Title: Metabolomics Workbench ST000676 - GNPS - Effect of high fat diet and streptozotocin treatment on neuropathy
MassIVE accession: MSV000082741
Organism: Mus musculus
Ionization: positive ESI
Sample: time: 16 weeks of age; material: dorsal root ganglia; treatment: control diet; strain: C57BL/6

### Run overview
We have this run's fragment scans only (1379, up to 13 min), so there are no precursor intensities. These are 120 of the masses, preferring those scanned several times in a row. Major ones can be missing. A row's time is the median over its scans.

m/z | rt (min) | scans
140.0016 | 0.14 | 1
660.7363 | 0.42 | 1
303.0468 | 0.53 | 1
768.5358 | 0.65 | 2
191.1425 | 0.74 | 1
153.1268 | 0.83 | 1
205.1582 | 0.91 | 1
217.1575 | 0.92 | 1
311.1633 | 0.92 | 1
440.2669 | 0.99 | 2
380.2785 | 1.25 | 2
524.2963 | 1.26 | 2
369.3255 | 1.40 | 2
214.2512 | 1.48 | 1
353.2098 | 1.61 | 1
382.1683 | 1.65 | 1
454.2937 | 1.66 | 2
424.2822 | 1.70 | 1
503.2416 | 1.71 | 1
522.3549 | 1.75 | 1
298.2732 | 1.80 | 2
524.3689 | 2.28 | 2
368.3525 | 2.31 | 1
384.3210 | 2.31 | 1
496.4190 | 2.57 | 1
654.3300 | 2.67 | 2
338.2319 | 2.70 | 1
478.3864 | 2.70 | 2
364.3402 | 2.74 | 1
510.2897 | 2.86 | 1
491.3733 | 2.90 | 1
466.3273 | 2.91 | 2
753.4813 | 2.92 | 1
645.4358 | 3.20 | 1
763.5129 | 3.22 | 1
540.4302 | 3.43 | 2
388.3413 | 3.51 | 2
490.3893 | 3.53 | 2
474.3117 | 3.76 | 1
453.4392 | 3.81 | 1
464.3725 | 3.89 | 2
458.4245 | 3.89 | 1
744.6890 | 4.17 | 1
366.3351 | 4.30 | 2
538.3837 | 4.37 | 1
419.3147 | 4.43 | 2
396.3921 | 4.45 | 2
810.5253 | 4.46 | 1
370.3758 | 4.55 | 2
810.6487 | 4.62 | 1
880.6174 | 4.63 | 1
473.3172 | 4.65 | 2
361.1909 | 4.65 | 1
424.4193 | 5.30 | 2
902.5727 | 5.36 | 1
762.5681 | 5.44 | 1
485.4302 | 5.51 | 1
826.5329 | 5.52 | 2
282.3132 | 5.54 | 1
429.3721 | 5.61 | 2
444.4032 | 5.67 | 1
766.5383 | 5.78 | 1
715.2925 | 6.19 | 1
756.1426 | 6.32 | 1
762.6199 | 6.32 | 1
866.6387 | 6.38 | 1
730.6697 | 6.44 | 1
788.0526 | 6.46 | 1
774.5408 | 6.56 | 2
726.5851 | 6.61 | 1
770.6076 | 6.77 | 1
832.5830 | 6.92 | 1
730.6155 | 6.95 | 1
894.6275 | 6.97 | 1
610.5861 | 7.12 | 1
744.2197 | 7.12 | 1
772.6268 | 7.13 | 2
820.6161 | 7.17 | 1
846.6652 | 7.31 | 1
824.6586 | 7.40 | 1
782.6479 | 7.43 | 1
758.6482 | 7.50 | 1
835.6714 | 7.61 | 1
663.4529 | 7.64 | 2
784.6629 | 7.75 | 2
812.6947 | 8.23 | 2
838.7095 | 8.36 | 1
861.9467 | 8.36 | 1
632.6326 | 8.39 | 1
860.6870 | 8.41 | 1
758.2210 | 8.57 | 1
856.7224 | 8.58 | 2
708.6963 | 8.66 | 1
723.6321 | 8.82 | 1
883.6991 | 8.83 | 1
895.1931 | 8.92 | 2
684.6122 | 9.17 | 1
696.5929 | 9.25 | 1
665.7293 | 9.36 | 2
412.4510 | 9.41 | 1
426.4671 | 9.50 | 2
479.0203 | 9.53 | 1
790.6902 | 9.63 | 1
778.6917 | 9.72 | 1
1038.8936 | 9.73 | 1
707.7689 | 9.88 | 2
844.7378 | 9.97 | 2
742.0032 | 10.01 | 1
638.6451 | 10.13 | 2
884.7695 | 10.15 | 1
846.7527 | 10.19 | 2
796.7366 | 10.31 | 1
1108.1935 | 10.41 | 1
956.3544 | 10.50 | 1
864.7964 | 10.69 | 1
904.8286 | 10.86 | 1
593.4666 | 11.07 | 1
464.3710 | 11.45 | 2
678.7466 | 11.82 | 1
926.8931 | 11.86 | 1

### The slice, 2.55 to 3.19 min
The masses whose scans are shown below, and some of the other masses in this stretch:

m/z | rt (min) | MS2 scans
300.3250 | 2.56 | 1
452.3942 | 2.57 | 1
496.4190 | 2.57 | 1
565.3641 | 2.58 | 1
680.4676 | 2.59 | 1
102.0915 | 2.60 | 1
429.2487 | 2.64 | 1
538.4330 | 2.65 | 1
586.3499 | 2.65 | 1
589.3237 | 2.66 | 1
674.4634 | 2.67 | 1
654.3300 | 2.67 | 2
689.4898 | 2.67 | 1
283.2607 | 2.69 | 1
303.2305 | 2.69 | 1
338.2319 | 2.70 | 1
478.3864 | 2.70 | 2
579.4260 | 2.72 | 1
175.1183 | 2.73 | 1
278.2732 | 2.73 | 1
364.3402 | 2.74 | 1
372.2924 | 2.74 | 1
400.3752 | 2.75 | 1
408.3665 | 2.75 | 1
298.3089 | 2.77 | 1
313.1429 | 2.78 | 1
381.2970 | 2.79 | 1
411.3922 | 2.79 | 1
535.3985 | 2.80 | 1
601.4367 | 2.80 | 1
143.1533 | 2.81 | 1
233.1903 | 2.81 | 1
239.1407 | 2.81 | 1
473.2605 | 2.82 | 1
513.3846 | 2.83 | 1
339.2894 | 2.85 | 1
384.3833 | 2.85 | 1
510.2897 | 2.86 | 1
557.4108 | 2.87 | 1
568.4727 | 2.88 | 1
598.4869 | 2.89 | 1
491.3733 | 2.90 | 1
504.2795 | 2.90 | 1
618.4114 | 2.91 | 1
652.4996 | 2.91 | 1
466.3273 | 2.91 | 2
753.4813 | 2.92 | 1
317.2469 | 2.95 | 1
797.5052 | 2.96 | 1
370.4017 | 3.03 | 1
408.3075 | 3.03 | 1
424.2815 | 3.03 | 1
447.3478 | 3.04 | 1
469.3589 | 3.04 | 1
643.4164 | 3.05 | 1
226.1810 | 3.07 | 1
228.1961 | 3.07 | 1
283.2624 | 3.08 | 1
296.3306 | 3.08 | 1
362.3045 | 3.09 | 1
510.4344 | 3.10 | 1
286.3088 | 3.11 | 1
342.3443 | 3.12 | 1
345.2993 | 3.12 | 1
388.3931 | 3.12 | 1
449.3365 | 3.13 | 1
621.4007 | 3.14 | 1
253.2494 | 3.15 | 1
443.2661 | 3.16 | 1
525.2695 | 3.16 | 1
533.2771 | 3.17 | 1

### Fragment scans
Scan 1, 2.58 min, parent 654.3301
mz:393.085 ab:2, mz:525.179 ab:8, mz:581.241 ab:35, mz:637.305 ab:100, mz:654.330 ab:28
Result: [M+NH4]+ of C33H50O8P2; best candidate, uncertain: CC(C)(C)c1ccc(OP2(=O)OCC3(CO2)COP(=O)(Oc2ccc(C(C)(C)C)cc2C(C)(C)C)OC3)c(C(C)(C)C)c1. Confidence 0.63.
Peaks:
525.179: C25H35O8P2+ (loss of C8H19N)
581.241: C29H43O8P2+ (loss of C4H11N)
637.305: C33H51O8P2+ (loss of NH3)
654.330: precursor
Possible structures for C33H50O8P2 [M+NH4]+ (probability):
CC(C)(C)c1ccc(OP2(=O)OCC3(CO2)COP(=O)(Oc2ccc(C(C)(C)C)cc2C(C)(C)C)OC3)c(C(C)(C)C)c1 (63%)
other (37%)

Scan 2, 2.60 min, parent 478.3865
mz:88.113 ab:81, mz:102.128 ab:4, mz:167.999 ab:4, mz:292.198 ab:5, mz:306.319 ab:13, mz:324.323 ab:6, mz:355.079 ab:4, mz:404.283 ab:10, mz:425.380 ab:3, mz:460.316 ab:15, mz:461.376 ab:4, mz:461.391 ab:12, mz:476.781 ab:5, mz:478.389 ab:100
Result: Composition C29H52NO4+; not identified further. This scan alone may not settle the call. Confidence 0.95.
Peaks:
88.113: C5H14N+
102.128: C6H16N+
478.389: precursor

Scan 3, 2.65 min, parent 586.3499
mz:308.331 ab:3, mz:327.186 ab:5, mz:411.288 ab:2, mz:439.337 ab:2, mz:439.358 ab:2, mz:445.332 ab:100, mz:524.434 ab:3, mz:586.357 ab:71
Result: Lipid: PE 25:4 (C30H52NO8P, [M+H]+).
Peaks:
445.332: C28H45O4+ (loss of C2H8NO4P)
586.357: precursor

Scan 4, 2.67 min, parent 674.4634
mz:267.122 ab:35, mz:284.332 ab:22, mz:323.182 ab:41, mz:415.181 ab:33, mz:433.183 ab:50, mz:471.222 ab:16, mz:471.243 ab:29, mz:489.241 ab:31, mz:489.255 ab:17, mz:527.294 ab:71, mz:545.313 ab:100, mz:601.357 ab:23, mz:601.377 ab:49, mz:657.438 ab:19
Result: Tentative composition C39H64NO8+. This scan alone may not settle the call.

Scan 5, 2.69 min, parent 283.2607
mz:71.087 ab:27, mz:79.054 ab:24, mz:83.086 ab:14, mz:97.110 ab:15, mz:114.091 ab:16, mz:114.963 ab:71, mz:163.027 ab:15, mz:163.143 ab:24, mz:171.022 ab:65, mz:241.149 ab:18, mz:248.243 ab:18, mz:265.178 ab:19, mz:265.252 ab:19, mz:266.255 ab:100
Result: Tentative composition C18H35O2+. This scan alone may not settle the call.

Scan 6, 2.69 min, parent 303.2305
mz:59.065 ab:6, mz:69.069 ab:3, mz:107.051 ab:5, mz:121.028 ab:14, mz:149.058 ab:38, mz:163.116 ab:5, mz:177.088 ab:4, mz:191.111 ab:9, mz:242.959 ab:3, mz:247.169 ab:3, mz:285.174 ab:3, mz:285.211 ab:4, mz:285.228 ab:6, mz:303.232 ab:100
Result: Tentative composition C20H31O2+. This scan alone may not settle the call.

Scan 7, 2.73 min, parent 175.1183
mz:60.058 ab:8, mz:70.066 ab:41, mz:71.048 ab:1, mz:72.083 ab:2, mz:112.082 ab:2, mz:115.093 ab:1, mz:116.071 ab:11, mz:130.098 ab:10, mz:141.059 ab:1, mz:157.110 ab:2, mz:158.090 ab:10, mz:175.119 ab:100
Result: Arginine, C6H14N4O2, [M+H]+, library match (level 2). SMILES N=C(N)NCCCC(N)C(=O)O.
Peaks:
71.048: C4H7O+ (loss of C2H8N4O)
116.071: C5H10NO2+ (piece *CCCC(N)C(=O)O)
130.098: C5H12N3O+ (loss of CH3NO)
175.119: precursor

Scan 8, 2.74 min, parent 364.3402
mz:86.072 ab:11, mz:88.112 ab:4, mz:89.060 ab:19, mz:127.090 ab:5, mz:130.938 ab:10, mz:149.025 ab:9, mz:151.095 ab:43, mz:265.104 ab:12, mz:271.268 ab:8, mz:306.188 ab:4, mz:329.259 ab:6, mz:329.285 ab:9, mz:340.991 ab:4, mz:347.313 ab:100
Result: Composition C20H46NO4+; not identified further. This scan alone may not settle the call.

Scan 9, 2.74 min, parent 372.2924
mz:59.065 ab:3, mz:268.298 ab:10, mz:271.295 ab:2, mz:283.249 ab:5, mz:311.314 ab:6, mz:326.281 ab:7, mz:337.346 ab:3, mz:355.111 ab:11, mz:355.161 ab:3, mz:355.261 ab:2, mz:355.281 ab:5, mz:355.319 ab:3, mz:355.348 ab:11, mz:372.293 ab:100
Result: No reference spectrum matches. Formula: undetermined.

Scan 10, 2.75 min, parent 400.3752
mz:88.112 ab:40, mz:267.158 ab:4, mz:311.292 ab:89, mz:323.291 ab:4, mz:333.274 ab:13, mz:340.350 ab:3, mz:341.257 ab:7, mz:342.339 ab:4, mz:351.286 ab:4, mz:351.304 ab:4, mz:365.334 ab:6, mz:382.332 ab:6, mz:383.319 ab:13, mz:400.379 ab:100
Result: Tentative composition C24H50NO3+. This scan alone may not settle the call.

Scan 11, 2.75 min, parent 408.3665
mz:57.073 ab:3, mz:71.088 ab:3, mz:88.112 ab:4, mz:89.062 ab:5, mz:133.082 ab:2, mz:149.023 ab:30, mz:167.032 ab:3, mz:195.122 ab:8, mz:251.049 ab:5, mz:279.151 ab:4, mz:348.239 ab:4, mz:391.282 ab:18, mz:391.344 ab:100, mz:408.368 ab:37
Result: Composition C22H50NO5+; not identified further. This scan alone may not settle the call.

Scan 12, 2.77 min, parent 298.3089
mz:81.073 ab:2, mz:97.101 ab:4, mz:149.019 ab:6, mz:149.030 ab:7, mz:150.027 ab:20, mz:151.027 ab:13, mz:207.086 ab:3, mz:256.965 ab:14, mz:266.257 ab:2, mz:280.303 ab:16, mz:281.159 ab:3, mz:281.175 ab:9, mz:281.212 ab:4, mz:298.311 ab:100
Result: Tentative composition C19H40NO+. This scan alone may not settle the call.

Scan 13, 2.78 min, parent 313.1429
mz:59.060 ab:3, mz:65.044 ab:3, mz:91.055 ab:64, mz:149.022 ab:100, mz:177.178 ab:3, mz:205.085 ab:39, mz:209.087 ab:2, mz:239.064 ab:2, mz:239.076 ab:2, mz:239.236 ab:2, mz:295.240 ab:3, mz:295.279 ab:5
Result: Likely Benzyl butyl phthalate, CCCCOC(=O)c1ccccc1C(=O)OCc1ccccc1 or a close isomer (C19H20O4, [M+H]+). This scan alone may not settle the call. Confidence 0.85.
Peaks:
149.022: C8H5O3+ (loss of C11H16O)
205.085: C12H13O3+ (loss of C7H8O)

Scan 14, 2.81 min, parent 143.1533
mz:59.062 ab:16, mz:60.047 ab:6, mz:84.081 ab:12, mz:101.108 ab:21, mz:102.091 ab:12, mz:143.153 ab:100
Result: Tentative composition C8H19N2+. The call may need more than this one scan.

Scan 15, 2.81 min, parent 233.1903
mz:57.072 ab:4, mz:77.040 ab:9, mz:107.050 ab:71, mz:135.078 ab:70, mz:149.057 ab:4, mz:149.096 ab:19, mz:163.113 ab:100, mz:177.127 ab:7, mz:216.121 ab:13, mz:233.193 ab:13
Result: Composition C16H25O+; not identified further. This scan alone may not settle the call.

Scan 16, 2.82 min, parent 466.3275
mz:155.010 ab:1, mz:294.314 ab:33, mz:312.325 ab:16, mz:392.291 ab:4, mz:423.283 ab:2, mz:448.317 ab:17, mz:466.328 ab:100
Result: C23H49NO6P+; most likely C23H48NO6P as [M+H]+. No structure assigned. Confidence 0.98. Class: Glycerophospholipids.
Peaks:
294.314: C20H40N+ (loss of C3H9O6P)
312.325: C20H42NO+ (loss of C3H7O5P)
392.291: C20H43NO4P+ (loss of C3H6O2)
448.317: C23H47NO5P+ (loss of H2O)
466.328: precursor

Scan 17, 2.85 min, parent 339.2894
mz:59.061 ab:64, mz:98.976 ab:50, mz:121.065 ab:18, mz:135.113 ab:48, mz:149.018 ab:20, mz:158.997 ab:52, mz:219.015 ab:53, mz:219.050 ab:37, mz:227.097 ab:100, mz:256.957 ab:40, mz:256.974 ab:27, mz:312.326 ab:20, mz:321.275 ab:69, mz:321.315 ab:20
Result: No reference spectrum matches. Formula: undetermined. Small ions: 121.065 C8H9O+.

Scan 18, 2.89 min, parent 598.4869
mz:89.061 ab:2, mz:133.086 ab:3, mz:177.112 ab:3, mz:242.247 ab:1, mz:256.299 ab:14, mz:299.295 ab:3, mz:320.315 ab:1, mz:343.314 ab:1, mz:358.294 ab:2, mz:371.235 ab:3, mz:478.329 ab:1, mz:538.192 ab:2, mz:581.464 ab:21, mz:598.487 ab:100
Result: Tentative composition C31H68NO9+. Confidence 0.81.
Peaks:
242.247: C15H32NO+
256.299: C17H38N+
299.295: C19H39O2+
581.464: C31H65O9+ (loss of NH3)
598.487: precursor

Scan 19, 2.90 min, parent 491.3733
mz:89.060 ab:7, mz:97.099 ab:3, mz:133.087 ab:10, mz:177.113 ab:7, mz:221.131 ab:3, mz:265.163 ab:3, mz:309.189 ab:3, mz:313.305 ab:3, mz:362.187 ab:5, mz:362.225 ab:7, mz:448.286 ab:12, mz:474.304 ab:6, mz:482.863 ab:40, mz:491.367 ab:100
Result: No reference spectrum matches. Formula: undetermined. Small ions: 133.087 C6H13O3+, 89.060 C4H9O2+. Commonly read as 133.087 (polyethylene glycol unit), 89.060 (polyethylene glycol unit), though other structures fit.

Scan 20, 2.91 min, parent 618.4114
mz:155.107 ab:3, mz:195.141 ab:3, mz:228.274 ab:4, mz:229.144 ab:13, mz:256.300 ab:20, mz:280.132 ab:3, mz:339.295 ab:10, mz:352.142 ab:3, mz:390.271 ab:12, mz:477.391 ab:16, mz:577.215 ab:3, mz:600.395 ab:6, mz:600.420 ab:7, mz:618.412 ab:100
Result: phosphatidylethanolamine; PE 27:2; C32H60NO8P; [M+H]+. Sum composition; the individual chains are not resolved.
Peaks:
155.107: C9H15O2+
229.144: C12H21O4+
256.300: C17H38N+
618.412: precursor

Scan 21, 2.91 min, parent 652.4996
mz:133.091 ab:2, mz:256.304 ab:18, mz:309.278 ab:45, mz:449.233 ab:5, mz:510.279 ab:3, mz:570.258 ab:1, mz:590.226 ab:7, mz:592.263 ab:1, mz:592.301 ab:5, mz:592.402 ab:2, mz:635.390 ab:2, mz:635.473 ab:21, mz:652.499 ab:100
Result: C34H70NO10+; most likely C34H66O10 as [M+NH4]+. No structure assigned. This scan alone may not settle the call. Confidence 0.92.
Peaks:
309.278: C20H37O2+
635.473: C34H67O10+ (loss of NH3)
652.499: precursor
Possible structures for C34H66O10 [M+NH4]+ (probability):
CCCCCCCCC=CCCCCCCCC(=O)OCCOCCOCCOCCOCCOCCOCCOCCO (42%)
other (58%)

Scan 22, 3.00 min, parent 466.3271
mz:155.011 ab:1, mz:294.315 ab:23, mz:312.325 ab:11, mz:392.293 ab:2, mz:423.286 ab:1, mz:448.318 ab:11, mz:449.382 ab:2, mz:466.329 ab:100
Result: C23H49NO6P+; most likely C23H48NO6P as [M+H]+. No structure assigned. Confidence 0.98. Class: Glycerophospholipids.
Peaks:
294.315: C20H40N+ (loss of C3H9O6P)
312.325: C20H42NO+ (loss of C3H7O5P)
392.293: C20H43NO4P+ (loss of C3H6O2)
448.318: C23H47NO5P+ (loss of H2O)
466.329: precursor

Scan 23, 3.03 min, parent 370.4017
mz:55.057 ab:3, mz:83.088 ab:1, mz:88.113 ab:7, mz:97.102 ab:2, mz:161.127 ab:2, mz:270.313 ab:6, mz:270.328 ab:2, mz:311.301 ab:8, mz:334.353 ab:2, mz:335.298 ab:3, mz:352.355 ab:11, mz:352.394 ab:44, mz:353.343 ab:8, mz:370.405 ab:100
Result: C24H52NO+; most likely C24H51NO as [M+H]+. No structure assigned. Confidence 0.95.
Peaks:
97.102: C7H13+
352.394: C24H50N+ (loss of H2O)
370.405: precursor

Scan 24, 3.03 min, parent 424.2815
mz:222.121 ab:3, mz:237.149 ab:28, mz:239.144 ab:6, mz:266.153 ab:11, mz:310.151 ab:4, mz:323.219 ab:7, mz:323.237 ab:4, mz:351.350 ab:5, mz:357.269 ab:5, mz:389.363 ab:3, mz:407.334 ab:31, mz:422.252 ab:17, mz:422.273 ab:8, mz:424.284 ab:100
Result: Tentative composition C27H38NO3+. This scan alone may not settle the call.

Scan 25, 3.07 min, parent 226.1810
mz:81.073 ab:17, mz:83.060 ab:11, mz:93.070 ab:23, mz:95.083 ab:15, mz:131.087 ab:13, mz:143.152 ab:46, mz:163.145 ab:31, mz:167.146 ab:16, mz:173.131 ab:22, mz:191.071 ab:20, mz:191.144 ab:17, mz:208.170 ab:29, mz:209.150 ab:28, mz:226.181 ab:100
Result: Composition C13H24NO2+; not identified further. This scan alone may not settle the call.

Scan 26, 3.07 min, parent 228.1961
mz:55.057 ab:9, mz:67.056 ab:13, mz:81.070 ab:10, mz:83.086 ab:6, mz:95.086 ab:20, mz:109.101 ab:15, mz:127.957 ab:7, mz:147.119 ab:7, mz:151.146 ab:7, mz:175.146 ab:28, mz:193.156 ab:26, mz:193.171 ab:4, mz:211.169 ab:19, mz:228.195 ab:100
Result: Composition C13H26NO2+; not identified further.

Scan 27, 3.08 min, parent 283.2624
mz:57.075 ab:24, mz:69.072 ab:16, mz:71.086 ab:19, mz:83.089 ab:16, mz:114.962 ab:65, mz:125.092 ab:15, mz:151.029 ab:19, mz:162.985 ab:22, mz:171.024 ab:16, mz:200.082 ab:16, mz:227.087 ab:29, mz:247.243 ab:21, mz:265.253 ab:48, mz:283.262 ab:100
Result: Composition C18H35O2+; not identified further.

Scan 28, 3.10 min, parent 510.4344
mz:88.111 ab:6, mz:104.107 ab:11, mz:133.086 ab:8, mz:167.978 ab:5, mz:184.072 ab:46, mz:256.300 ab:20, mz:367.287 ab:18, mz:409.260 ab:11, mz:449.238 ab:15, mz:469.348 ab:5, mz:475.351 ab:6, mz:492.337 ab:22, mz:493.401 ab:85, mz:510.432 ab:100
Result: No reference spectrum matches. Formula: undetermined. Small ions: 133.086 C6H13O3+, 104.107 C5H14NO+.

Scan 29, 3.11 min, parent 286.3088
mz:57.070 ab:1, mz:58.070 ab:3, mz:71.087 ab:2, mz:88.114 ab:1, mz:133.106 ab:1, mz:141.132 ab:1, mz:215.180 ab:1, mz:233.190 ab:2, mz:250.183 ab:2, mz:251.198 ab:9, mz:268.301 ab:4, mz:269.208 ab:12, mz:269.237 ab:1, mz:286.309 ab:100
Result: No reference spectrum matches. Formula: undetermined. Small ions: 57.070 C4H9+.

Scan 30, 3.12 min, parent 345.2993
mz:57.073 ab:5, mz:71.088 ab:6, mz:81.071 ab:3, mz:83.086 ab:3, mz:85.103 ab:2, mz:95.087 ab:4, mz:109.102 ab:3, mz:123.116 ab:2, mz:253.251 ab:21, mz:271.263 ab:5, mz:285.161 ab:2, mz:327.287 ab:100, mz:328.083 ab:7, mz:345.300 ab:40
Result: Tentatively the lipid MG 17:0 (C20H40O4, [M+H]+). Confidence 0.62.
Peaks:
253.251: C17H33O+ (loss of C3H8O3)
271.263: C17H35O2+ (loss of C3H6O2)
327.287: C20H39O3+ (loss of H2O)
345.300: precursor

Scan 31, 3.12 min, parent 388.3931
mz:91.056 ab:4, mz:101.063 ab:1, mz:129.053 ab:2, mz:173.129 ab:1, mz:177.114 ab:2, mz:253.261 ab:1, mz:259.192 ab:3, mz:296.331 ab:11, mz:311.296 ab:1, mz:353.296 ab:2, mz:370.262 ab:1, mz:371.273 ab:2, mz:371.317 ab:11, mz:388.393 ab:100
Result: Likely N-Benzyldimethylstearyl ammonium, CCCCCCCCCCCCCCCCCC[N+](C)(C)Cc1ccccc1 or a close isomer (C27H50N, [M]+).

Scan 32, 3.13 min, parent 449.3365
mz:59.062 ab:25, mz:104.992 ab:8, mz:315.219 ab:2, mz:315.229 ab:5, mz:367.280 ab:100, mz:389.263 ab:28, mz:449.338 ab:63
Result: Tentative composition C26H45N2O4+. Another ion of the same compound would help confirm this. Some main peaks are unassigned, so the spectrum may be mixed.

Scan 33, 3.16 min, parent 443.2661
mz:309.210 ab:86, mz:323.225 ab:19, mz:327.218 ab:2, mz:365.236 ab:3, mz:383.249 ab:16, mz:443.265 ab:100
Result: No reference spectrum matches. Candidate ion formulas, none certain: C29H35N2O2+, score 0.23; C21H39N4O4S+, score 0.09.

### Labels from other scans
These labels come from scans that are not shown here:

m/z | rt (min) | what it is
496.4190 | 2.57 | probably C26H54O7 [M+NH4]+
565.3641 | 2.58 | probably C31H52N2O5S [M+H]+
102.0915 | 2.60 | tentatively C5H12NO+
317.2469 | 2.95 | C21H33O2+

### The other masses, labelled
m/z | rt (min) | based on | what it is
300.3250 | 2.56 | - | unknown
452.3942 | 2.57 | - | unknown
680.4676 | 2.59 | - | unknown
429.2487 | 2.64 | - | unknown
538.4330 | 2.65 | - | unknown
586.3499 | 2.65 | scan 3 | PE 25:4, C30H52NO8P [M+H]+
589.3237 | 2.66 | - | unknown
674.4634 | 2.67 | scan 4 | tentatively C39H64NO8+
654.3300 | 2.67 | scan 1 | tentatively CC(C)(C)c1ccc(OP2(=O)OCC3(CO2)COP(=O)(Oc2ccc(C(C)(C)C)cc2C(C)(C)C)OC3)c(C(C)(C)C)c1, C33H50O8P2 [M+NH4]+, usually a lab contaminant
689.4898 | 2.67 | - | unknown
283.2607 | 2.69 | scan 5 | tentatively C18H35O2+
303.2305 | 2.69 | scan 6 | tentatively C20H31O2+
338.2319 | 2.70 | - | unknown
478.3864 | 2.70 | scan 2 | probably C29H52NO4+
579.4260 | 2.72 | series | probably a PEG-type polymer or detergent, in a series 44.026 Da apart in neutral mass
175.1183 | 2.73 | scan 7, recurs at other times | putatively Arginine, C6H14N4O2 [M+H]+ (perhaps background, or a peak's tail)
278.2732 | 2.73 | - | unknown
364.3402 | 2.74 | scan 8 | probably C20H46NO4+
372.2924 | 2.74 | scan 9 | unknown
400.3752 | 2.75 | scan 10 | tentatively C24H50NO3+
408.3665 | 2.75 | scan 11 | probably C22H50NO5+
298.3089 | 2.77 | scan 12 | tentatively C19H40NO+
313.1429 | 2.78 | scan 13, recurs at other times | likely Benzyl butyl phthalate or an isomer, C19H20O4 [M+H]+, usually a lab contaminant (perhaps background, or a peak's tail)
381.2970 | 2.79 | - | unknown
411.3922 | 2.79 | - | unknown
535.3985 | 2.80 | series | probably a PEG-type polymer or detergent, in a series 44.026 Da apart in neutral mass
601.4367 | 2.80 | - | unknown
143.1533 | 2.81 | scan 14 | tentatively C8H19N2+
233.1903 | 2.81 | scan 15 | probably C16H25O+
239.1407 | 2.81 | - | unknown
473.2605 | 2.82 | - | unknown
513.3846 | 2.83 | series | probably a PEG-type polymer or detergent, in a series 44.026 Da apart in neutral mass
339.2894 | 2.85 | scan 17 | unknown
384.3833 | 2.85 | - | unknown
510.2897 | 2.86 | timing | probably [M+2Na-H]+ of the molecule that gives 466.3273 (C23H48NO6P)
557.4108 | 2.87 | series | probably a PEG-type polymer or detergent, in a series 44.026 Da apart in neutral mass
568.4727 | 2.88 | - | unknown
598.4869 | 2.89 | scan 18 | tentatively C31H68NO9+
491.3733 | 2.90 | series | probably a PEG-type polymer or detergent, in a series 44.026 Da apart in neutral mass
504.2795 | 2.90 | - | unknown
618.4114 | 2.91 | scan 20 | PE 27:2, C32H60NO8P [M+H]+
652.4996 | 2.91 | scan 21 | probably C34H66O10 [M+NH4]+
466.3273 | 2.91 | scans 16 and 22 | probably C23H48NO6P [M+H]+
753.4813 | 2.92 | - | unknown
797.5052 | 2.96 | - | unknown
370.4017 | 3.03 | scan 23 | probably C24H51NO [M+H]+
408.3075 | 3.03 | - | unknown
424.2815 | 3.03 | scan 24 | tentatively C27H38NO3+
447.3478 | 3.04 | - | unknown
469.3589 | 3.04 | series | probably a PEG-type polymer or detergent, in a series 44.026 Da apart in neutral mass
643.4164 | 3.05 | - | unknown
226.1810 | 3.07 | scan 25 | probably C13H24NO2+
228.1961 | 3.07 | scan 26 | probably C13H26NO2+
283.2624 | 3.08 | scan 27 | probably C18H35O2+
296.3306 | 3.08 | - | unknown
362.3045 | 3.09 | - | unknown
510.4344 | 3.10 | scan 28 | unknown
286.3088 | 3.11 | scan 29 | unknown
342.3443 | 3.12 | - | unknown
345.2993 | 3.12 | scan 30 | tentatively MG 17:0, C20H40O4 [M+H]+
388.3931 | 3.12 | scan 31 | likely N-Benzyldimethylstearyl ammonium or an isomer, C27H50N [M]+, usually a lab contaminant
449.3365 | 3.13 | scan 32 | tentatively C26H45N2O4+ (the spectrum may be mixed)
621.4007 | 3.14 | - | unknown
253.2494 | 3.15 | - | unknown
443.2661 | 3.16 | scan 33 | unknown
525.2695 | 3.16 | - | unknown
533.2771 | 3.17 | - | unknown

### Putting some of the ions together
- At 2.91 min, 2 masses probably come from one molecule, C23H48NO6P: 466.3273 [M+H]+ and 510.2897 [M+2Na-H]+.